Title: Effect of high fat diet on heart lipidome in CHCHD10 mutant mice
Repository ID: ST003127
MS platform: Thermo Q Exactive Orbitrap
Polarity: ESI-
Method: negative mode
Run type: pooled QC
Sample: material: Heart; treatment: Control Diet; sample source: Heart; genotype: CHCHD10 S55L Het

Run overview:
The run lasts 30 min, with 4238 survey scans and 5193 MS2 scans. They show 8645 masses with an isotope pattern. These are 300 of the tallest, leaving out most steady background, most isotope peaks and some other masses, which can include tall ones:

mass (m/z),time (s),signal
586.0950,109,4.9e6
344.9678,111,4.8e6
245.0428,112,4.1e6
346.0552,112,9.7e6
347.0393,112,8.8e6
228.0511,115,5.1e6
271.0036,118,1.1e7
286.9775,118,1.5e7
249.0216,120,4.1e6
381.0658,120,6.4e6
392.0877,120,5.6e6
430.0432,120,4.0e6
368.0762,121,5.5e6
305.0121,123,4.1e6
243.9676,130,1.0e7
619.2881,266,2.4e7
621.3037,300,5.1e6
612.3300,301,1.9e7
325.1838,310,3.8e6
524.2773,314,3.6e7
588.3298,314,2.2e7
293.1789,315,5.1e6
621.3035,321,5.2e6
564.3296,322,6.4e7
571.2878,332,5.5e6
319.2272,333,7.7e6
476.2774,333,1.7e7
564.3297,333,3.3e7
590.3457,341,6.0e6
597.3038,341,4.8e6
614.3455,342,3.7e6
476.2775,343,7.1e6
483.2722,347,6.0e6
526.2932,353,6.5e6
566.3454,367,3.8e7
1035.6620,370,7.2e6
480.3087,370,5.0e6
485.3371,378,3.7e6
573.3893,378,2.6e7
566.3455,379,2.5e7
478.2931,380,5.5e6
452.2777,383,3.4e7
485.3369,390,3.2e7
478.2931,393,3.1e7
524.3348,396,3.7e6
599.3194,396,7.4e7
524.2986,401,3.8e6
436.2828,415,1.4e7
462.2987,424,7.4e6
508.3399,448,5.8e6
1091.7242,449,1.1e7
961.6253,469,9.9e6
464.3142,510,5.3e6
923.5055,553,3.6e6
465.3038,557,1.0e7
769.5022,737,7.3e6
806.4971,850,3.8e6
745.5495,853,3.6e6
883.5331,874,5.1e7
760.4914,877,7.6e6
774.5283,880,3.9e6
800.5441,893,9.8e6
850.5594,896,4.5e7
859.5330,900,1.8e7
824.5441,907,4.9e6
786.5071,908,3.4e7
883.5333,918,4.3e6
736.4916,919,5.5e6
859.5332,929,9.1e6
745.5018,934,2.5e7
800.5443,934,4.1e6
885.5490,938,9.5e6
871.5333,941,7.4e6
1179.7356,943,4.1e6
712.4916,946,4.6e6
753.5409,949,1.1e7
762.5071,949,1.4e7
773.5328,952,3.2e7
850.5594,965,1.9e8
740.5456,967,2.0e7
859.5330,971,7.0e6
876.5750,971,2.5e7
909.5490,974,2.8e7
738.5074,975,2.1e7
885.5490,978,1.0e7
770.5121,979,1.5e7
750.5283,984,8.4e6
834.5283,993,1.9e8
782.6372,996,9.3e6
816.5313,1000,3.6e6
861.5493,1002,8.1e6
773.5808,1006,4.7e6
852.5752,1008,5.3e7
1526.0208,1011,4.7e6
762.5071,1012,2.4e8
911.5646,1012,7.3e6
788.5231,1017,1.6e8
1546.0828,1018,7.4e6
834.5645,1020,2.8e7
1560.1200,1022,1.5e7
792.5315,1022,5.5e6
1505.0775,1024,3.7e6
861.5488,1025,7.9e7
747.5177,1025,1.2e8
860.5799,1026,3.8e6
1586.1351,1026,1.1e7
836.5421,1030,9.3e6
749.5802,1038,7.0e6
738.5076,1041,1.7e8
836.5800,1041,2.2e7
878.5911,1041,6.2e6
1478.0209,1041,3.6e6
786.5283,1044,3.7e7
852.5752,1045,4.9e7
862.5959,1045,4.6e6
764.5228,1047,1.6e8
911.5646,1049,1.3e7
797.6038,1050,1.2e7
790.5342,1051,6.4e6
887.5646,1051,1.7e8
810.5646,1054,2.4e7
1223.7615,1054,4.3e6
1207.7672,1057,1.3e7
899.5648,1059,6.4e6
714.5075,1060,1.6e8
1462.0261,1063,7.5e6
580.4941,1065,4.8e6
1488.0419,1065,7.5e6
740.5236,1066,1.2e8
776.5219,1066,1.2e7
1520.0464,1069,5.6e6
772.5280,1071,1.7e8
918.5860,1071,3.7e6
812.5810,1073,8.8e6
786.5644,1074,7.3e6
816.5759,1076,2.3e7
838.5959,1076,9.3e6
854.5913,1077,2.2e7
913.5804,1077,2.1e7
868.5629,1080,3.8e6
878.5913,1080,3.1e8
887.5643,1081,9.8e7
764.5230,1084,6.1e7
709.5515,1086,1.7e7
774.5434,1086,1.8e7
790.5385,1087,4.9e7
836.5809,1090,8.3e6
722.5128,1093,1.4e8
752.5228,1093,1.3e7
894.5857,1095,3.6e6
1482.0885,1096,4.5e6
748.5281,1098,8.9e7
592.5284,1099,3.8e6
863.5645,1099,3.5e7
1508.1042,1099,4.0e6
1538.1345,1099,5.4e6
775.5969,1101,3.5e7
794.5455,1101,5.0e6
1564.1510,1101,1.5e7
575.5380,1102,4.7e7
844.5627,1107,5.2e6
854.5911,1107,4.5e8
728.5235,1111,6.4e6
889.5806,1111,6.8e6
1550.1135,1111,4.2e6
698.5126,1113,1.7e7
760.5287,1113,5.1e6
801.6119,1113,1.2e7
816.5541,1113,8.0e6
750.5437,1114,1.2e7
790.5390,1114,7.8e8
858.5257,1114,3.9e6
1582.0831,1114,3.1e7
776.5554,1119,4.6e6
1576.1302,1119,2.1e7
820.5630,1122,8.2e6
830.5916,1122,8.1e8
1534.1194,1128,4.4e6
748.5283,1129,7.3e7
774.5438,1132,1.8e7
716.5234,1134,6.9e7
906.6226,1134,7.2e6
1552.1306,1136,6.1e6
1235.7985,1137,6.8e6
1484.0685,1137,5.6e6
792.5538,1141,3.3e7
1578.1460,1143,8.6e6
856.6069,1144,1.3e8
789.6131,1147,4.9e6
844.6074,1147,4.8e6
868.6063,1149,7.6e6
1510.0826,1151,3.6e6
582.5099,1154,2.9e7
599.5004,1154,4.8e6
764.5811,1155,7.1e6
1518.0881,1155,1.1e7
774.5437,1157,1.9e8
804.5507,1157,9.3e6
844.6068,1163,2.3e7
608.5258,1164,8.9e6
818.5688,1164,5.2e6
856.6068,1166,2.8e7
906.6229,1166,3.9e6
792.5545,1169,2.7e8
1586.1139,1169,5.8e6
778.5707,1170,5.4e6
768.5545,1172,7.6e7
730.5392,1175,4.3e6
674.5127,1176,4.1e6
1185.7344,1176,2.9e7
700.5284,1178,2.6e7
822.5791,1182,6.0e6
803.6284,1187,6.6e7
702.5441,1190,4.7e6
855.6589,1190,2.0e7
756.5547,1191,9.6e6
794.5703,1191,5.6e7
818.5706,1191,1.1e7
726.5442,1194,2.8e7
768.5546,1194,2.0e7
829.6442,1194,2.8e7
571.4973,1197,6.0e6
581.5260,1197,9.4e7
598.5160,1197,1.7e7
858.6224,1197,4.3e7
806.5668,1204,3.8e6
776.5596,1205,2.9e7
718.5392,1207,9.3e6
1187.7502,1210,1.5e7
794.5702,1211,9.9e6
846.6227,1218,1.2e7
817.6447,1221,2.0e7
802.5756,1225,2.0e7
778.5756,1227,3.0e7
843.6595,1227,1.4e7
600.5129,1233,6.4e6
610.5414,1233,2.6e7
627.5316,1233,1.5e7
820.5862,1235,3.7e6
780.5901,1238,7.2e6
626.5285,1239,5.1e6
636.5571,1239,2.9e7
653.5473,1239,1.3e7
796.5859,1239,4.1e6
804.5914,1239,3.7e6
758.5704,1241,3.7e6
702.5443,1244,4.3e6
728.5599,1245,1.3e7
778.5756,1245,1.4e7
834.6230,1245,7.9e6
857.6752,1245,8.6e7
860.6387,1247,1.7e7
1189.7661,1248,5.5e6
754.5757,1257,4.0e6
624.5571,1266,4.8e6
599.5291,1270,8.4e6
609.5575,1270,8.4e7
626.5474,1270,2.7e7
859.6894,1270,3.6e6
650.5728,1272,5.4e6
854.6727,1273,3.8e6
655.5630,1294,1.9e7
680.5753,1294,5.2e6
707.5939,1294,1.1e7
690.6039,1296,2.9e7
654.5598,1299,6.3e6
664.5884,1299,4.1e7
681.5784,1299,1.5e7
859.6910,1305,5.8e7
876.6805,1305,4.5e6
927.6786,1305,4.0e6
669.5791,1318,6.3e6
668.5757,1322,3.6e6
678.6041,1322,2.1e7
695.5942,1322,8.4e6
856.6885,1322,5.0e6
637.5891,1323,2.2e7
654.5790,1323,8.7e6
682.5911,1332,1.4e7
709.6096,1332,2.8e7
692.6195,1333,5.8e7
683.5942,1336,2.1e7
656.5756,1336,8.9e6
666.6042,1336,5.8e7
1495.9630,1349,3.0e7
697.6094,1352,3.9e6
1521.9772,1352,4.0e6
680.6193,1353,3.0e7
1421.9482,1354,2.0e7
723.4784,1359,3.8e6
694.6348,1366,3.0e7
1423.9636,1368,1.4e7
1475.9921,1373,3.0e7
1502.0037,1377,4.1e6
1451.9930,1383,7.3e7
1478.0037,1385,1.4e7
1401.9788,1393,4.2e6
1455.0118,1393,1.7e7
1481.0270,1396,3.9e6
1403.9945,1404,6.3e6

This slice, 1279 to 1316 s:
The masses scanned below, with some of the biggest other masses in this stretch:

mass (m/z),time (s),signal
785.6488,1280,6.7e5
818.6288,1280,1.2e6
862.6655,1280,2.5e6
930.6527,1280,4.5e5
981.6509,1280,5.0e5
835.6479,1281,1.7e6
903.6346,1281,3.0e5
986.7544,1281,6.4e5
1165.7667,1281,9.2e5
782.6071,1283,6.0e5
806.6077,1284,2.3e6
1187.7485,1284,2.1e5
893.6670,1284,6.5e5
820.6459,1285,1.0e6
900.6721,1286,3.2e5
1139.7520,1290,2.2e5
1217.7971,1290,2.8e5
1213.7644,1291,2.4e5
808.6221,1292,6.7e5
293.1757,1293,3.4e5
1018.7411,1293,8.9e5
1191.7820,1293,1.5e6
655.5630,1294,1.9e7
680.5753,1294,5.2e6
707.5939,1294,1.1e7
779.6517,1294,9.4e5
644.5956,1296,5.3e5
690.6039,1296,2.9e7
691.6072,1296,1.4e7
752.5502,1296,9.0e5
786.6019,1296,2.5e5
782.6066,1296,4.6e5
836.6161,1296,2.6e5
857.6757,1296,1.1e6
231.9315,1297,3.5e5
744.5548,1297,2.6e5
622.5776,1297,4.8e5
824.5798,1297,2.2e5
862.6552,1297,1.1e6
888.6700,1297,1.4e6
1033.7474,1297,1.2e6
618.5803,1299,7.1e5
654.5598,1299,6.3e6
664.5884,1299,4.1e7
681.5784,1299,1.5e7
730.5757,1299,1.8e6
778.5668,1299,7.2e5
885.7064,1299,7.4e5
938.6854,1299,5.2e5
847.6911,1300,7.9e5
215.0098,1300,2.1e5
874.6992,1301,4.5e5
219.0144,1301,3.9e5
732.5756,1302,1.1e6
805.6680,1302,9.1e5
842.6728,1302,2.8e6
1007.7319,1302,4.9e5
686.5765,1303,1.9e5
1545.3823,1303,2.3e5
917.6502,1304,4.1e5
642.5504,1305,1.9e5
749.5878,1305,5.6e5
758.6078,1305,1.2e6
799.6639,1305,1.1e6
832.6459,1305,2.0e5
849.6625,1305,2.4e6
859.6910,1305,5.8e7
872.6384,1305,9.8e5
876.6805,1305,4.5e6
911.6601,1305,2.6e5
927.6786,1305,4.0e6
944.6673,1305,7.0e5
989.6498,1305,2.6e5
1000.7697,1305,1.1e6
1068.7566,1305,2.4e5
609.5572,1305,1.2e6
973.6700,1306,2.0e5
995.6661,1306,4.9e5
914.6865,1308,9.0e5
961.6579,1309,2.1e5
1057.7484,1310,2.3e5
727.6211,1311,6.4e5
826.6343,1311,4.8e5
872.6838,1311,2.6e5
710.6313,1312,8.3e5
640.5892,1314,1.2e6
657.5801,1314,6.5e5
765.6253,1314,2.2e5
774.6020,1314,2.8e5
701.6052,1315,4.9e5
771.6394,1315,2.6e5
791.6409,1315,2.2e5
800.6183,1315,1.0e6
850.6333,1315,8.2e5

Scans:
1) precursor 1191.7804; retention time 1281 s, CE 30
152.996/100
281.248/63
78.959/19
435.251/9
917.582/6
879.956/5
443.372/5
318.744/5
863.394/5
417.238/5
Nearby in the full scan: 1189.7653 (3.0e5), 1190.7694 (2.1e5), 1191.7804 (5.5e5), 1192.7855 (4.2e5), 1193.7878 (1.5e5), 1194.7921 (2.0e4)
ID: Ion formula probably C63H117O16P2-. This scan alone may not settle the call.
Ranked candidates for C63H118O16P2 [M-H]-:
- CCCCCCCCC=CCCCCCCCC(=O)OCC(O)COP(=O)(O)OCC(O)COP(=O)(O)OCC(COC(=O)CCCCCCCC=CCCCCCCCC)OC(=O)CCCCCCCC=CCCCCCCCC 0.10
- not listed 0.90
Peaks:
- 78.959 = O3P-
- 152.996 = C3H6O5P-
- 281.248 = C18H33O2-
- 435.251 = C21H40O7P-

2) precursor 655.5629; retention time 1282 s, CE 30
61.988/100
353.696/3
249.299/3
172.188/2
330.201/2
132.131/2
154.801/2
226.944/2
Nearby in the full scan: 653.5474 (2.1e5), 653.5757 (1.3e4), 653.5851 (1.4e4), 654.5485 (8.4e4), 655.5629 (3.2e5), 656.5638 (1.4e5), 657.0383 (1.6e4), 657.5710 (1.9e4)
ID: Composition C38H75N2O6-; not identified further. Another ion of the same compound would help confirm this.

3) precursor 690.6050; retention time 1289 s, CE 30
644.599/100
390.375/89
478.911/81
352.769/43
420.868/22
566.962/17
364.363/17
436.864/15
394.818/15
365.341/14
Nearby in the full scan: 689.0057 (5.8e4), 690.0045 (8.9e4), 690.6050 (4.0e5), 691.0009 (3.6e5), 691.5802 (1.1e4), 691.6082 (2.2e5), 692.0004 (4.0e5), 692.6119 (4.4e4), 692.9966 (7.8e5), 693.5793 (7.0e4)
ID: Composition C43H80NO5-; not identified further. Some main peaks are unassigned, so the spectrum may be mixed. The spectrum may be mixed.

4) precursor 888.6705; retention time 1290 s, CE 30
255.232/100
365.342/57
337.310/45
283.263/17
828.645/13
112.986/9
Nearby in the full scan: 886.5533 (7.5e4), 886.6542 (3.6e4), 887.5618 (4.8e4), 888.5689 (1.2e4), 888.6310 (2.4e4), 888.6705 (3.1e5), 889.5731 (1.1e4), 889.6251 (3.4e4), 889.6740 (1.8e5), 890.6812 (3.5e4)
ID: [M+HCOO]- of PC 16:0_24:1, C48H94NO8P (rule-based lipid annotation). Chain lengths come from the fragments; sn-positions and double-bond positions are open.
Peaks:
- 255.232 = C16H31O2-
- 283.263 = C18H35O2-
- 337.310 = C22H41O2-
- 365.342 = C24H45O2-

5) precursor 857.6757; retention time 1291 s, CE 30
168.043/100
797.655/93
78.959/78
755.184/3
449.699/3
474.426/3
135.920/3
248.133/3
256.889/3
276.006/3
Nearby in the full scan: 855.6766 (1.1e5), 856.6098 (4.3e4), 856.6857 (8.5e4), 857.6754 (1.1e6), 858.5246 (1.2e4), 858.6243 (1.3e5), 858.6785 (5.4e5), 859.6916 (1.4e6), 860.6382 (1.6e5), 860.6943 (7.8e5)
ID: Lipid: SM 42:2;O2 (C47H93N2O6P, [M+HCOO]-).
Peaks:
- 78.959 = O3P-
- 168.043 = C4H11NO4P-
- 797.655 = C46H90N2O6P- (loss of C2H4O2)

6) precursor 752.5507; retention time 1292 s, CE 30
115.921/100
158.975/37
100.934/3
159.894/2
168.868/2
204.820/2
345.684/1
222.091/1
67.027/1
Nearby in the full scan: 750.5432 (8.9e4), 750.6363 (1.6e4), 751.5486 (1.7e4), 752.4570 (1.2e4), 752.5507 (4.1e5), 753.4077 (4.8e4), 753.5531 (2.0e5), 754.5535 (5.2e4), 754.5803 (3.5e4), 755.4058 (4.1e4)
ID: Ion formula probably C43H77NO7P-. The selected precursor is its M+2 isotope peak.

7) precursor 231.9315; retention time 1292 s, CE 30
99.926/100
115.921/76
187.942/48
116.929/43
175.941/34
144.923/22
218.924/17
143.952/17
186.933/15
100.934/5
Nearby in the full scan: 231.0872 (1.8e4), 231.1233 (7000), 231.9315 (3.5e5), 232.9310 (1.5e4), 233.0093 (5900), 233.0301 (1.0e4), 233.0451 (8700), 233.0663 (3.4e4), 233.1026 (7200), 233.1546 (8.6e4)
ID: Reads as inorganic or metal-containing ion.

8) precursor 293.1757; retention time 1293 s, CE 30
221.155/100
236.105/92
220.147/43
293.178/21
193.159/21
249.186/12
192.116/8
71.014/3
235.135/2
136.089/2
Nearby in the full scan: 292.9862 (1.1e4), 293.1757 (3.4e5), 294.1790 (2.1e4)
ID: [M-H]- of C17H26O4; probably CC(C)(C)C1=CC(O)(CCC(=O)O)C=C(C(C)(C)C)C1=O or a near isomer. Class: Prenol lipids.
Ranked candidates for C17H26O4 [M-H]-:
- CC(C)(C)C1=CC(O)(CCC(=O)O)C=C(C(C)(C)C)C1=O 0.46
- not listed 0.54
Peaks:
- 193.159 = C13H21O-
- 220.147 = C14H20O2-•
- 221.155 = C14H21O2- (loss of C3H4O2)
- 236.105 = C13H16O4-•
- 249.186 = C16H25O2- (loss of CO2)
- 293.178 = C17H25O4- precursor

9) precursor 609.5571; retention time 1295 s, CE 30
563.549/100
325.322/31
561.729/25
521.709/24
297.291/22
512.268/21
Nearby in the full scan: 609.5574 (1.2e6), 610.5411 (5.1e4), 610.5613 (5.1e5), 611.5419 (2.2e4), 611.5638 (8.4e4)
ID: Composition C37H73N2O4-; not identified further. This scan alone may not settle the call.

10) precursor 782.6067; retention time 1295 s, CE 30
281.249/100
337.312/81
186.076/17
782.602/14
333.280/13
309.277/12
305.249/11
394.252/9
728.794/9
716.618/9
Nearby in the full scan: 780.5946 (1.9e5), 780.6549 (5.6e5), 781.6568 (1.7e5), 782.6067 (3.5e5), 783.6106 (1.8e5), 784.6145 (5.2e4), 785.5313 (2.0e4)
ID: C45H85NO7P-; most likely C45H86NO7P as [M-H]-. No structure assigned. Class: Glycerophospholipids.
Peaks:
- 186.076 = C8H12NO4-
- 281.249 = C18H33O2-
- 333.280 = C22H37O2-
- 394.252 = C22H37NO3P-
- 782.602 = C45H85NO7P- precursor

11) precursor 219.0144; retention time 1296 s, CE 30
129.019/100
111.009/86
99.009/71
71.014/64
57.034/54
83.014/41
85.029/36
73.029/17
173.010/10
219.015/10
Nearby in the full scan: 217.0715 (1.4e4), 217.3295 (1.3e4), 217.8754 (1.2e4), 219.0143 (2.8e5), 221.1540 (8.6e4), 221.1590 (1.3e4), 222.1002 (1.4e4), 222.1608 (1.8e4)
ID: Composition C7H7O8-; not identified further.
Peaks:
- 57.034 = C3H5O-
- 71.014 = C3H3O2-
- 73.029 = C3H5O2-
- 83.014 = C4H3O2-
- 85.029 = C4H5O2-
- 99.009 = C4H3O3-
- 111.009 = C5H3O3-
- 129.019 = C5H5O4- (loss of C2H2O4)
- 173.010 = C6H5O6- (loss of CH2O2)
- 219.015 = C7H7O8- precursor

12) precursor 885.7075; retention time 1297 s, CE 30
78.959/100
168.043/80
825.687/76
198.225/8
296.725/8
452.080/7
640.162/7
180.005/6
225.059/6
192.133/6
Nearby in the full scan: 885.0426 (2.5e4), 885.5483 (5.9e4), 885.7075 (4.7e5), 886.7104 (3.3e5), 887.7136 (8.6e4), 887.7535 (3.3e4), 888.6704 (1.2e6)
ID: sphingomyelin; SM 44:2;O2; C49H97N2O6P; [M+HCOO]-.
Peaks:
- 78.959 = O3P-
- 168.043 = C4H11NO4P-
- 825.687 = C48H94N2O6P- (loss of C2H4O2)

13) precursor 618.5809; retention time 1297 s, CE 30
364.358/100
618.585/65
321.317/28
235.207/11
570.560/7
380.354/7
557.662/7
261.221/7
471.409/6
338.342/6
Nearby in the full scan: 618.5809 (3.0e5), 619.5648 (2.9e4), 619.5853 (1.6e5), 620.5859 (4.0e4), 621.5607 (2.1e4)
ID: Tentatively the lipid Cer 40:2;O2 (C40H77NO3, [M-H]-).
Peaks:
- 235.207 = C16H27O-
- 321.317 = C22H41O-
- 338.342 = C22H44NO-
- 364.358 = C24H46NO-
- 380.354 = C24H46NO2-
- 570.560 = C39H72NO- (loss of CH4O2)
- 618.585 = C40H76NO3- precursor

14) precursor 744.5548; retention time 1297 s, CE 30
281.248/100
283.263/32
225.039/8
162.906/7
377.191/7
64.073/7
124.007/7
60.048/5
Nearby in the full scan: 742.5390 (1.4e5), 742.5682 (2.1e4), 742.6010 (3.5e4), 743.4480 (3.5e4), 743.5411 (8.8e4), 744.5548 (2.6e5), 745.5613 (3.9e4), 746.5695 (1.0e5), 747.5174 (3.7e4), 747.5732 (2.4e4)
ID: Probably PE 36:1, C41H80NO8P, as [M-H]-.
Peaks:
- 281.248 = C18H33O2-
- 283.263 = C18H35O2-

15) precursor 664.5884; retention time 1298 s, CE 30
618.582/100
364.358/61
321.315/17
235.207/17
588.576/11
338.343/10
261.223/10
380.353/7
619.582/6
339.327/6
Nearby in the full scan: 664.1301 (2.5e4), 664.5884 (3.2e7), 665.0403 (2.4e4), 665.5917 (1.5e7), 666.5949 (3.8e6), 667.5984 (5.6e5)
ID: Composition C41H78NO5-; not identified further.
Peaks:
- 235.207 = C16H27O-
- 261.223 = C18H29O-
- 321.315 = C22H41O-
- 338.343 = C22H44NO-
- 339.327 = C22H43O2-
- 364.358 = C24H46NO-
- 380.353 = C24H46NO2-
- 618.582 = C40H76NO3- (loss of CH2O2)

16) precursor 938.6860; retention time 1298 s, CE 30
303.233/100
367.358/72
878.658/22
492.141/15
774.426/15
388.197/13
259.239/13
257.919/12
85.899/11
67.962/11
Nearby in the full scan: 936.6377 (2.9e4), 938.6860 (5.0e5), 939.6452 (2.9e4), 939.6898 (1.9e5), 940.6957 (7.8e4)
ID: C53H97NO10P-; most likely C52H96NO8P as [M+HCOO]-. No structure assigned.
Peaks:
- 303.233 = C20H31O2-
- 367.358 = C24H47O2-

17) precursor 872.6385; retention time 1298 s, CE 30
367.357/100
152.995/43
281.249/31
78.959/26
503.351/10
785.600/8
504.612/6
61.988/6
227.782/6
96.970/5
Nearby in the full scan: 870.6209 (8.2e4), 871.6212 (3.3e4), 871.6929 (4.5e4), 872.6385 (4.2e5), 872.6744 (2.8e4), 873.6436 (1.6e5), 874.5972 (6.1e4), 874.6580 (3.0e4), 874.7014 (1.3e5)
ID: C48H91NO10P-; most likely C48H92NO10P as [M-H]-. No structure assigned.
Peaks:
- 78.959 = O3P-
- 96.970 = H2O4P-
- 152.995 = C3H6O5P-
- 281.249 = C18H33O2-
- 367.357 = C24H47O2-
- 503.351 = C27H52O6P-

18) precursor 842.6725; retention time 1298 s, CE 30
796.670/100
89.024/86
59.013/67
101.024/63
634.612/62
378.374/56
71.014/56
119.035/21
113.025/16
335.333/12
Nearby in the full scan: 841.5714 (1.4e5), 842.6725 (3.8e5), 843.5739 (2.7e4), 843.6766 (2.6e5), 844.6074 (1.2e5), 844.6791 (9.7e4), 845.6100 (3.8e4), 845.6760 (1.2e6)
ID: Composition C48H92NO10-; not identified further.
Peaks:
- 59.013 = C2H3O2-
- 71.014 = C3H3O2-
- 89.024 = C3H5O3-
- 101.024 = C4H5O3-
- 113.025 = C5H5O3-
- 119.035 = C4H7O4-
- 378.374 = C25H48NO-
- 634.612 = C41H80NO3-

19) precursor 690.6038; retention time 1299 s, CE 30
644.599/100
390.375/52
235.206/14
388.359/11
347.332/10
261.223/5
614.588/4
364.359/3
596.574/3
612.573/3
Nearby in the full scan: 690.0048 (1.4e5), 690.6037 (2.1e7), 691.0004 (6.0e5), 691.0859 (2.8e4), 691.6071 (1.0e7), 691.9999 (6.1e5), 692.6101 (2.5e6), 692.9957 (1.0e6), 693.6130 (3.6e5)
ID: Composition C43H80NO5-; not identified further.
Peaks:
- 235.206 = C16H27O-
- 261.223 = C18H29O-
- 347.332 = C24H43O-
- 388.359 = C26H46NO-
- 390.375 = C26H48NO-
- 614.588 = C41H76NO2- (loss of C2H4O3)
- 644.599 = C42H78NO3- (loss of CH2O2)

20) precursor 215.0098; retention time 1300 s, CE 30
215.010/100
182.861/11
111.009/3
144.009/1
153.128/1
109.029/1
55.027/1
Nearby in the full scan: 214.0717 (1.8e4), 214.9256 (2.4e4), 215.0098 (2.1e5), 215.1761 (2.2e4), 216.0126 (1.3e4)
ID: Reads as inorganic or metal-containing ion. This scan alone may not settle the call.

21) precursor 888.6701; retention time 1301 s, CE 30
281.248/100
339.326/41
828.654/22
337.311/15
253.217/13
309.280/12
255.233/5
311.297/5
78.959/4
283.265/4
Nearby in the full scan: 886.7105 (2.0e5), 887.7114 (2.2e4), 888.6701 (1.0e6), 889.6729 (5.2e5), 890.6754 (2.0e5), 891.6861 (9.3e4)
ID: Composition C49H95NO10P-; not identified further. Class: Glycerophospholipids.
Peaks:
- 78.959 = O3P-
- 253.217 = C16H29O2-
- 255.233 = C16H31O2-
- 281.248 = C18H33O2-
- 309.280 = C20H37O2-
- 337.311 = C22H41O2-
- 339.326 = C22H43O2-

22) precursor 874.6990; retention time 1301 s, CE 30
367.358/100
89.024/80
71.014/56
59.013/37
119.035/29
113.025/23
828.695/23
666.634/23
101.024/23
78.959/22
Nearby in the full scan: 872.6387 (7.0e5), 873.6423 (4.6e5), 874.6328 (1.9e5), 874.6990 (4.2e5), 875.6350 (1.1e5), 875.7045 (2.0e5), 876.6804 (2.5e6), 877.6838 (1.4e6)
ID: Composition C49H96NO11-; not identified further.
Peaks:
- 59.013 = C2H3O2-
- 71.014 = C3H3O2-
- 89.024 = C3H5O3-
- 101.024 = C4H5O3-
- 113.025 = C5H5O3-
- 119.035 = C4H7O4-
- 367.358 = C24H47O2-
- 666.634 = C46H82O2-•
- 828.695 = C48H94NO9- (loss of CH2O2)

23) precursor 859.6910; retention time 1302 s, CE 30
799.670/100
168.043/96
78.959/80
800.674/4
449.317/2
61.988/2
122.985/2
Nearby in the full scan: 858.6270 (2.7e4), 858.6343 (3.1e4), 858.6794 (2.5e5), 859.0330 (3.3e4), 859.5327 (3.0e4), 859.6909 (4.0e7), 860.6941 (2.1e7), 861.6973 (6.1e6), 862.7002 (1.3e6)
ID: Level 3: SM 42:1;O2 | C47H95N2O6P | [M+HCOO]-. Only the total of carbons and double bonds is known.
Peaks:
- 78.959 = O3P-
- 168.043 = C4H11NO4P-
- 799.670 = C46H92N2O6P- (loss of C2H4O2)

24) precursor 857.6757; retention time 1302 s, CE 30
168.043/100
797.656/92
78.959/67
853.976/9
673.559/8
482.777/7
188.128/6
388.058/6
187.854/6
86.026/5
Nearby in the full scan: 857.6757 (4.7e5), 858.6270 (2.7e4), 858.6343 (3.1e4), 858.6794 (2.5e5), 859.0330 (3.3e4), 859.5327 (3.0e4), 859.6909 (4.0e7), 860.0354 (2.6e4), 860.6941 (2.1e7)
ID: Level 3: SM 42:2;O2 | C47H93N2O6P | [M+HCOO]-. Only the total of carbons and double bonds is known.
Peaks:
- 78.959 = O3P-
- 168.043 = C4H11NO4P-
- 797.656 = C46H90N2O6P- (loss of C2H4O2)

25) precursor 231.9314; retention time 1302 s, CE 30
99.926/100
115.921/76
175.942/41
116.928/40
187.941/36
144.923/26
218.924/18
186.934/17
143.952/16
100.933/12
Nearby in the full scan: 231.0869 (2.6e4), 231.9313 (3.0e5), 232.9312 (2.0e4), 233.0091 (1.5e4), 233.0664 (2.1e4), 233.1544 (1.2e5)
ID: Reads as inorganic or metal-containing ion.

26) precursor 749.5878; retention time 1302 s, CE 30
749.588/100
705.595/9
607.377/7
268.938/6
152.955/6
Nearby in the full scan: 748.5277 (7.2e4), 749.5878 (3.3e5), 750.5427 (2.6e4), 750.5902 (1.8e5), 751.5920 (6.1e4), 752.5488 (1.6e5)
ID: Ion formula probably C52H77O3-.

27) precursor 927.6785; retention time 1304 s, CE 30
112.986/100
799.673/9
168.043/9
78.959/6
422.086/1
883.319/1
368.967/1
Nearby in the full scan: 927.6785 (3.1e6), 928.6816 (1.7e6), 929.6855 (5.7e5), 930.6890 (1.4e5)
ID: Appears at about the same time as scan 23, and the two masses fit one molecule, C47H95N2O6P, as [M+HCOO]- there and [M+HCOO+HCOONa]- here. The ion is then C49H97N2NaO10P-.
Peaks:
- 78.959 = O3P-
- 112.986 = C2H2NaO4-

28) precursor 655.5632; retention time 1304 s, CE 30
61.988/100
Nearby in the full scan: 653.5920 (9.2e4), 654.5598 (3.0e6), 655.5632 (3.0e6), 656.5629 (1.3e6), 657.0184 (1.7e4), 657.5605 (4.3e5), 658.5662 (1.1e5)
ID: Ion formula probably C38H75N2O6-. Another ion of the same compound would help confirm this.

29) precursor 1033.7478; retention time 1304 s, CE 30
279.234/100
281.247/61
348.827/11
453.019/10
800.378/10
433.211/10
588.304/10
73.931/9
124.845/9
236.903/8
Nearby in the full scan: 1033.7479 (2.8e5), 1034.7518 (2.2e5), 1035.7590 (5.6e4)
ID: Ion formula probably C60H106O11P-.

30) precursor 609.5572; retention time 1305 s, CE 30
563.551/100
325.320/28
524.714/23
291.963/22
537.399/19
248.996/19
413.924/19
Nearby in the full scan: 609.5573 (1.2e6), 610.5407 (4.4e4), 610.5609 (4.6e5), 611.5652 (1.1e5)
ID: Ion formula probably C37H73N2O4-.

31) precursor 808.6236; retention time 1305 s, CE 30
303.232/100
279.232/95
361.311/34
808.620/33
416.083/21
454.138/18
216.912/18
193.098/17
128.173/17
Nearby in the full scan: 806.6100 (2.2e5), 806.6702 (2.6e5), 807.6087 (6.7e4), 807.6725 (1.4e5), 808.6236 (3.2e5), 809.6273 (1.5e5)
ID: C47H87NO7P-; most likely C47H88NO7P as [M-H]-. No structure assigned.
Peaks:
- 279.232 = C18H31O2-
- 303.232 = C20H31O2-
- 361.311 = C24H41O2-
- 808.620 = C47H87NO7P- precursor

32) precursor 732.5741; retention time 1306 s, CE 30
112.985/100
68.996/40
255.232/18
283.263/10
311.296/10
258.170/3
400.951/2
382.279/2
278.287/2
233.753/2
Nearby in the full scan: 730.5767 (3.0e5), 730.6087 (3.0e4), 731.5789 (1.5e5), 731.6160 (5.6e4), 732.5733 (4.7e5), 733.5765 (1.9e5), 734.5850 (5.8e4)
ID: Ion formula probably C42H79NNaO7-. Another ion of the same compound would help confirm this.
Peaks:
- 68.996 = CH2NaO2-
- 112.985 = C2H2NaO4-
- 283.263 = C18H35O2-
- 311.296 = C20H39O2-

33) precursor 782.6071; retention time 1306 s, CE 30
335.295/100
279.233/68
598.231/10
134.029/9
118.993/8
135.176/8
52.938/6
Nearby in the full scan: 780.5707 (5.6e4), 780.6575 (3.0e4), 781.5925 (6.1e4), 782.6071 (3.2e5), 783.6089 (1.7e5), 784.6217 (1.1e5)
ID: Probably PE O-40:3, C45H86NO7P, as [M-H]-.
Peaks:
- 279.233 = C18H31O2-
- 335.295 = C22H39O2-

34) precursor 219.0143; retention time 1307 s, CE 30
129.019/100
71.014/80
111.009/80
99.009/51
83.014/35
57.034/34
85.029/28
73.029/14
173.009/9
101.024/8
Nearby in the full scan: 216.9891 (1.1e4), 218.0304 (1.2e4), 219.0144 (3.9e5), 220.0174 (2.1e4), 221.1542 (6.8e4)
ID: Composition C7H7O8-; not identified further.
Peaks:
- 57.034 = C3H5O-
- 71.014 = C3H3O2-
- 73.029 = C3H5O2-
- 83.014 = C4H3O2-
- 85.029 = C4H5O2-
- 99.009 = C4H3O3-
- 101.024 = C4H5O3-
- 111.009 = C5H3O3-
- 129.019 = C5H5O4- (loss of C2H2O4)
- 173.009 = C6H5O6- (loss of CH2O2)

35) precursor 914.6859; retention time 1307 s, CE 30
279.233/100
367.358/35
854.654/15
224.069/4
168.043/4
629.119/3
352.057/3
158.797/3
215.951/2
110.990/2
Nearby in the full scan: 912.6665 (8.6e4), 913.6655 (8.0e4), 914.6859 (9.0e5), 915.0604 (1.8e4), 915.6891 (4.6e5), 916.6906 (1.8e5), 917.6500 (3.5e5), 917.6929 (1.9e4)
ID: Composition C51H97NO10P-; not identified further.
Peaks:
- 224.069 = C7H15NO5P-
- 279.233 = C18H31O2-
- 367.358 = C24H47O2-

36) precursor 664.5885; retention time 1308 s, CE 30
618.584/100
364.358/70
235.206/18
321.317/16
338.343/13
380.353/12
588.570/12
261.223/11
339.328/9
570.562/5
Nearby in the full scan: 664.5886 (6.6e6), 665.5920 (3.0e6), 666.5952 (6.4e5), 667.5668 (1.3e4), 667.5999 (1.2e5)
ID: Composition C41H78NO5-; not identified further.
Peaks:
- 235.206 = C16H27O-
- 261.223 = C18H29O-
- 321.317 = C22H41O-
- 338.343 = C22H44NO-
- 339.328 = C22H43O2-
- 364.358 = C24H46NO-
- 380.353 = C24H46NO2-
- 570.562 = C39H72NO- (loss of C2H6O4)
- 618.584 = C40H76NO3- (loss of CH2O2)

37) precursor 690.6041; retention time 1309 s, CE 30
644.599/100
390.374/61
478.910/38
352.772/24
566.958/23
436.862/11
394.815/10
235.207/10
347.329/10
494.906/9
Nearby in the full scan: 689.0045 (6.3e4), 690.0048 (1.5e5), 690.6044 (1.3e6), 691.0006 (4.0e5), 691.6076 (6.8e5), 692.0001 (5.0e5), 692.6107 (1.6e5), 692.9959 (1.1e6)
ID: Composition C43H80NO5-; not identified further.
Peaks:
- 235.207 = C16H27O-
- 390.374 = C26H48NO-
- 644.599 = C42H78NO3- (loss of CH2O2)

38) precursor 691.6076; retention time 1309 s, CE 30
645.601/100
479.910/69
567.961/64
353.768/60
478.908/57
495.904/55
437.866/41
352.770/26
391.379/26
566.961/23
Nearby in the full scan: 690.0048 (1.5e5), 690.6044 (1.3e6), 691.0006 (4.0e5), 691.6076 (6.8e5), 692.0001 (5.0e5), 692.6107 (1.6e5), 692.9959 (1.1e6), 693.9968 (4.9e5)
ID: Composition C43H80NO5-; not identified further. The selected precursor is its M+1 isotope peak. The spectrum may be mixed.

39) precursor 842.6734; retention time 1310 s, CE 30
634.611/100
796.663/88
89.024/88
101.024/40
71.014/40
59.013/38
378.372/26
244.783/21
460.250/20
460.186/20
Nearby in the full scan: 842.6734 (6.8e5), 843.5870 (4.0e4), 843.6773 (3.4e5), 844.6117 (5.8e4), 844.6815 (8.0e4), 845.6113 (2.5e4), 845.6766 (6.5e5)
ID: Composition C48H92NO10-; not identified further.

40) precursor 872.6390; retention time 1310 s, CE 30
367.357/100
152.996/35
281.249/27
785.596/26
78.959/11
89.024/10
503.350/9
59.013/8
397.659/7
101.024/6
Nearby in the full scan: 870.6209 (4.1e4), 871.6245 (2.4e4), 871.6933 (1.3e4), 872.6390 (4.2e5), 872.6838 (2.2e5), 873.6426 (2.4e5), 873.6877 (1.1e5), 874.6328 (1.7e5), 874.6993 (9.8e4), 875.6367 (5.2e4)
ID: Composition C48H91NO10P-; not identified further.
Peaks:
- 59.013 = C2H3O2-
- 78.959 = O3P-
- 89.024 = C3H5O3-
- 101.024 = C4H5O3-
- 152.996 = C3H6O5P-
- 281.249 = C18H33O2-
- 367.357 = C24H47O2-
- 503.350 = C27H52O6P-

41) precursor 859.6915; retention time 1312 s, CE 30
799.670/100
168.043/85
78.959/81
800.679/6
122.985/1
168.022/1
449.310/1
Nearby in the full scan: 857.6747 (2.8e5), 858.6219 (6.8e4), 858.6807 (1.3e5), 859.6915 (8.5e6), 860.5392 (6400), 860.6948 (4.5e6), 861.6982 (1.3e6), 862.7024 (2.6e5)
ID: Fragments are those of a sphingomyelin. Mass fits SM 42:1;O2, C47H95N2O6P, as [M+HCOO]-.
Peaks:
- 78.959 = O3P-
- 168.043 = C4H11NO4P-
- 799.670 = C46H92N2O6P- (loss of C2H4O2)

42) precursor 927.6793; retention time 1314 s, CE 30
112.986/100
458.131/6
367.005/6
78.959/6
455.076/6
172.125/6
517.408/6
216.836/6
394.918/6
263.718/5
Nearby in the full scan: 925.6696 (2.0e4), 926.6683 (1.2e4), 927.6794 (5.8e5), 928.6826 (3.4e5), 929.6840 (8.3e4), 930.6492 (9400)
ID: This mass peaks at the same time as that of scan 23, and the two masses fit one molecule, C47H95N2O6P, as [M+HCOO]- there and [M+HCOO+HCOONa]- here. So this ion is probably C49H97N2NaO10P-.
Peaks:
- 78.959 = O3P-
- 112.986 = C2H2NaO4-

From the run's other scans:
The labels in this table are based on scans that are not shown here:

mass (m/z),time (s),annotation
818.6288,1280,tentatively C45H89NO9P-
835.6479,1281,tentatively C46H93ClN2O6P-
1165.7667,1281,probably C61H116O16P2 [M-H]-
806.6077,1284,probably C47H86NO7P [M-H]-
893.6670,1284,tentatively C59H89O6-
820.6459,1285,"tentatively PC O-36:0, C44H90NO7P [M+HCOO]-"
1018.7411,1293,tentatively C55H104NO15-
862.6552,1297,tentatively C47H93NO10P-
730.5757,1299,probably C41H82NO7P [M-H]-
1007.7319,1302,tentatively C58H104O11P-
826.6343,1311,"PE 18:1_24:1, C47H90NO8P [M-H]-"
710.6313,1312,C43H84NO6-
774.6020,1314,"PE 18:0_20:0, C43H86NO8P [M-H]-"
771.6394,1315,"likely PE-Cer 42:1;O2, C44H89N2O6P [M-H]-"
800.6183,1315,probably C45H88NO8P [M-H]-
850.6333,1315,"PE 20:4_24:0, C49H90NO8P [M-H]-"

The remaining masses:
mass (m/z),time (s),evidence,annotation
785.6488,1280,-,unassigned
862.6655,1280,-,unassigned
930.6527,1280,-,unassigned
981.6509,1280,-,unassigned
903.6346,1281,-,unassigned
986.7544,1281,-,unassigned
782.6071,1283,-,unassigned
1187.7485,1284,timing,probably [M+Na-2H]- of the molecule that gives 1165.7667 (C61H116O16P2)
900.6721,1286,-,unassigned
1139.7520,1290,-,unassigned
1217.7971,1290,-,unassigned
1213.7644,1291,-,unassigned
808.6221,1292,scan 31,probably C47H88NO7P [M-H]-
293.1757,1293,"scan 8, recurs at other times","likely CC(C)(C)C1=CC(O)(CCC(=O)O)C=C(C(C)(C)C)C1=O or an isomer, C17H26O4 [M-H]-, usually a lab contaminant (perhaps background, or a peak's tail)"
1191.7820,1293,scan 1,tentatively C63H117O16P2-
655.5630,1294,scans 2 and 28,probably C38H75N2O6-
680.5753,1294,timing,probably [M+Cl]- of the molecule that gives 690.6039 (C42H79NO3)
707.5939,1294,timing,probably [M+NO3]- of the molecule that gives 690.6039 (C42H79NO3)
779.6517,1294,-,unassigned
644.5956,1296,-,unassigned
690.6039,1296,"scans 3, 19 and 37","probably C43H80NO5- (the spectrum may be mixed), which with 680.5753 and 707.5939 fits [M+HCOO]- of C42H79NO3"
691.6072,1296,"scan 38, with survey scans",probably an isotope peak of 690.6039
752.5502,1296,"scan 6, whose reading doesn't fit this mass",unassigned
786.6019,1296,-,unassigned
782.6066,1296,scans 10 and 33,"likely PE O-40:3, C45H86NO7P [M-H]-"
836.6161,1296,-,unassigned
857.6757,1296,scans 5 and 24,"SM 42:2;O2, C47H93N2O6P [M+HCOO]-"
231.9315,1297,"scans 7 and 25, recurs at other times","probably an inorganic or metal-containing ion (perhaps background, or a peak's tail)"
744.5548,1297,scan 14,"likely PE 36:1, C41H80NO8P [M-H]-"
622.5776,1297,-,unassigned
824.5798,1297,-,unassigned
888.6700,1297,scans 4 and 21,"PC 16:0_24:1, C48H94NO8P [M+HCOO]-"
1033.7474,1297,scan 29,tentatively C60H106O11P-
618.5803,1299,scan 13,"tentatively Cer 40:2;O2, C40H77NO3 [M-H]-"
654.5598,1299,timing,probably [M+Cl]- of the molecule that gives 664.5884 (C40H77NO3)
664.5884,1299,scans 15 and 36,"C41H78NO5-, which with 654.5598 fits [M+HCOO]- of C40H77NO3"
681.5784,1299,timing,probably [M+NO3]- of the molecule that gives 618.5803 (tentatively Cer 40:2;O2)
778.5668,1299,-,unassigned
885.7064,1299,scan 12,"SM 44:2;O2, C49H97N2O6P [M+HCOO]-"
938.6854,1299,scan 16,probably C52H96NO8P [M+HCOO]-
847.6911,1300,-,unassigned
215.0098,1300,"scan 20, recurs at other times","probably an inorganic or metal-containing ion (perhaps background, or a peak's tail)"
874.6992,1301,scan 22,C49H96NO11-
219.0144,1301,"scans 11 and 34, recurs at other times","C7H7O8- (perhaps background, or a peak's tail)"
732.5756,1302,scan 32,tentatively C42H79NNaO7-
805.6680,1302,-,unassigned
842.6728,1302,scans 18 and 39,C48H92NO10-
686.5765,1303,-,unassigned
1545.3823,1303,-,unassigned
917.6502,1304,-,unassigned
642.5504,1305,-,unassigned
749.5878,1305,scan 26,tentatively C52H77O3-
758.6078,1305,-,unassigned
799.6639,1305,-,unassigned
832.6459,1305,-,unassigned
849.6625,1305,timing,probably [M+Cl]- of the molecule that gives 859.6910 (SM 42:1;O2)
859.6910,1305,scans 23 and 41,"SM 42:1;O2, C47H95N2O6P [M+HCOO]-"
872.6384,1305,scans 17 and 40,probably C48H92NO10P [M-H]-
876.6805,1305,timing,probably [M+NO3]- of the molecule that gives 859.6910 (SM 42:1;O2)
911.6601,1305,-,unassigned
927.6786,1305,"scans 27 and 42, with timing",probably [M+HCOO+HCOONa]- of the molecule that gives 859.6910 (SM 42:1;O2)
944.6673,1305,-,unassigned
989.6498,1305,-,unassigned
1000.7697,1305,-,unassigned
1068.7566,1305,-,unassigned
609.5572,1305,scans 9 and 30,probably C37H73N2O4-
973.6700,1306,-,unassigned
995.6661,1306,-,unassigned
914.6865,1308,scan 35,C51H97NO10P-
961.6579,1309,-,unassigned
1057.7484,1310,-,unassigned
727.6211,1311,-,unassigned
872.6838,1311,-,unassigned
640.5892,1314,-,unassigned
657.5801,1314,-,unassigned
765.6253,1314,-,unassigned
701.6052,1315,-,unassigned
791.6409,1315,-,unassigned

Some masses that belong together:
- At 1281 s, 2 masses probably come from one molecule, C61H116O16P2: 1165.7667 [M-H]- and 1187.7485 [M+Na-2H]-.
- At 1296 s, 3 masses probably come from one molecule, C42H79NO3: 690.6039 [M+HCOO]-, 680.5753 [M+Cl]- and 707.5939 [M+NO3]-.
- At 1299 s, 2 masses probably come from one molecule, tentatively Cer 40:2;O2 (C40H77NO3): 618.5803 [M-H]- and 681.5784 [M+NO3]-.
- At 1299 s, 2 masses probably come from one molecule, C40H77NO3: 664.5884 [M+HCOO]- and 654.5598 [M+Cl]-.
- At 1305 s, 4 masses probably come from one molecule, SM 42:1;O2 (C47H95N2O6P): 859.6910 [M+HCOO]-, 849.6625 [M+Cl]-, 876.6805 [M+NO3]- and 927.6786 [M+HCOO+HCOONa]-.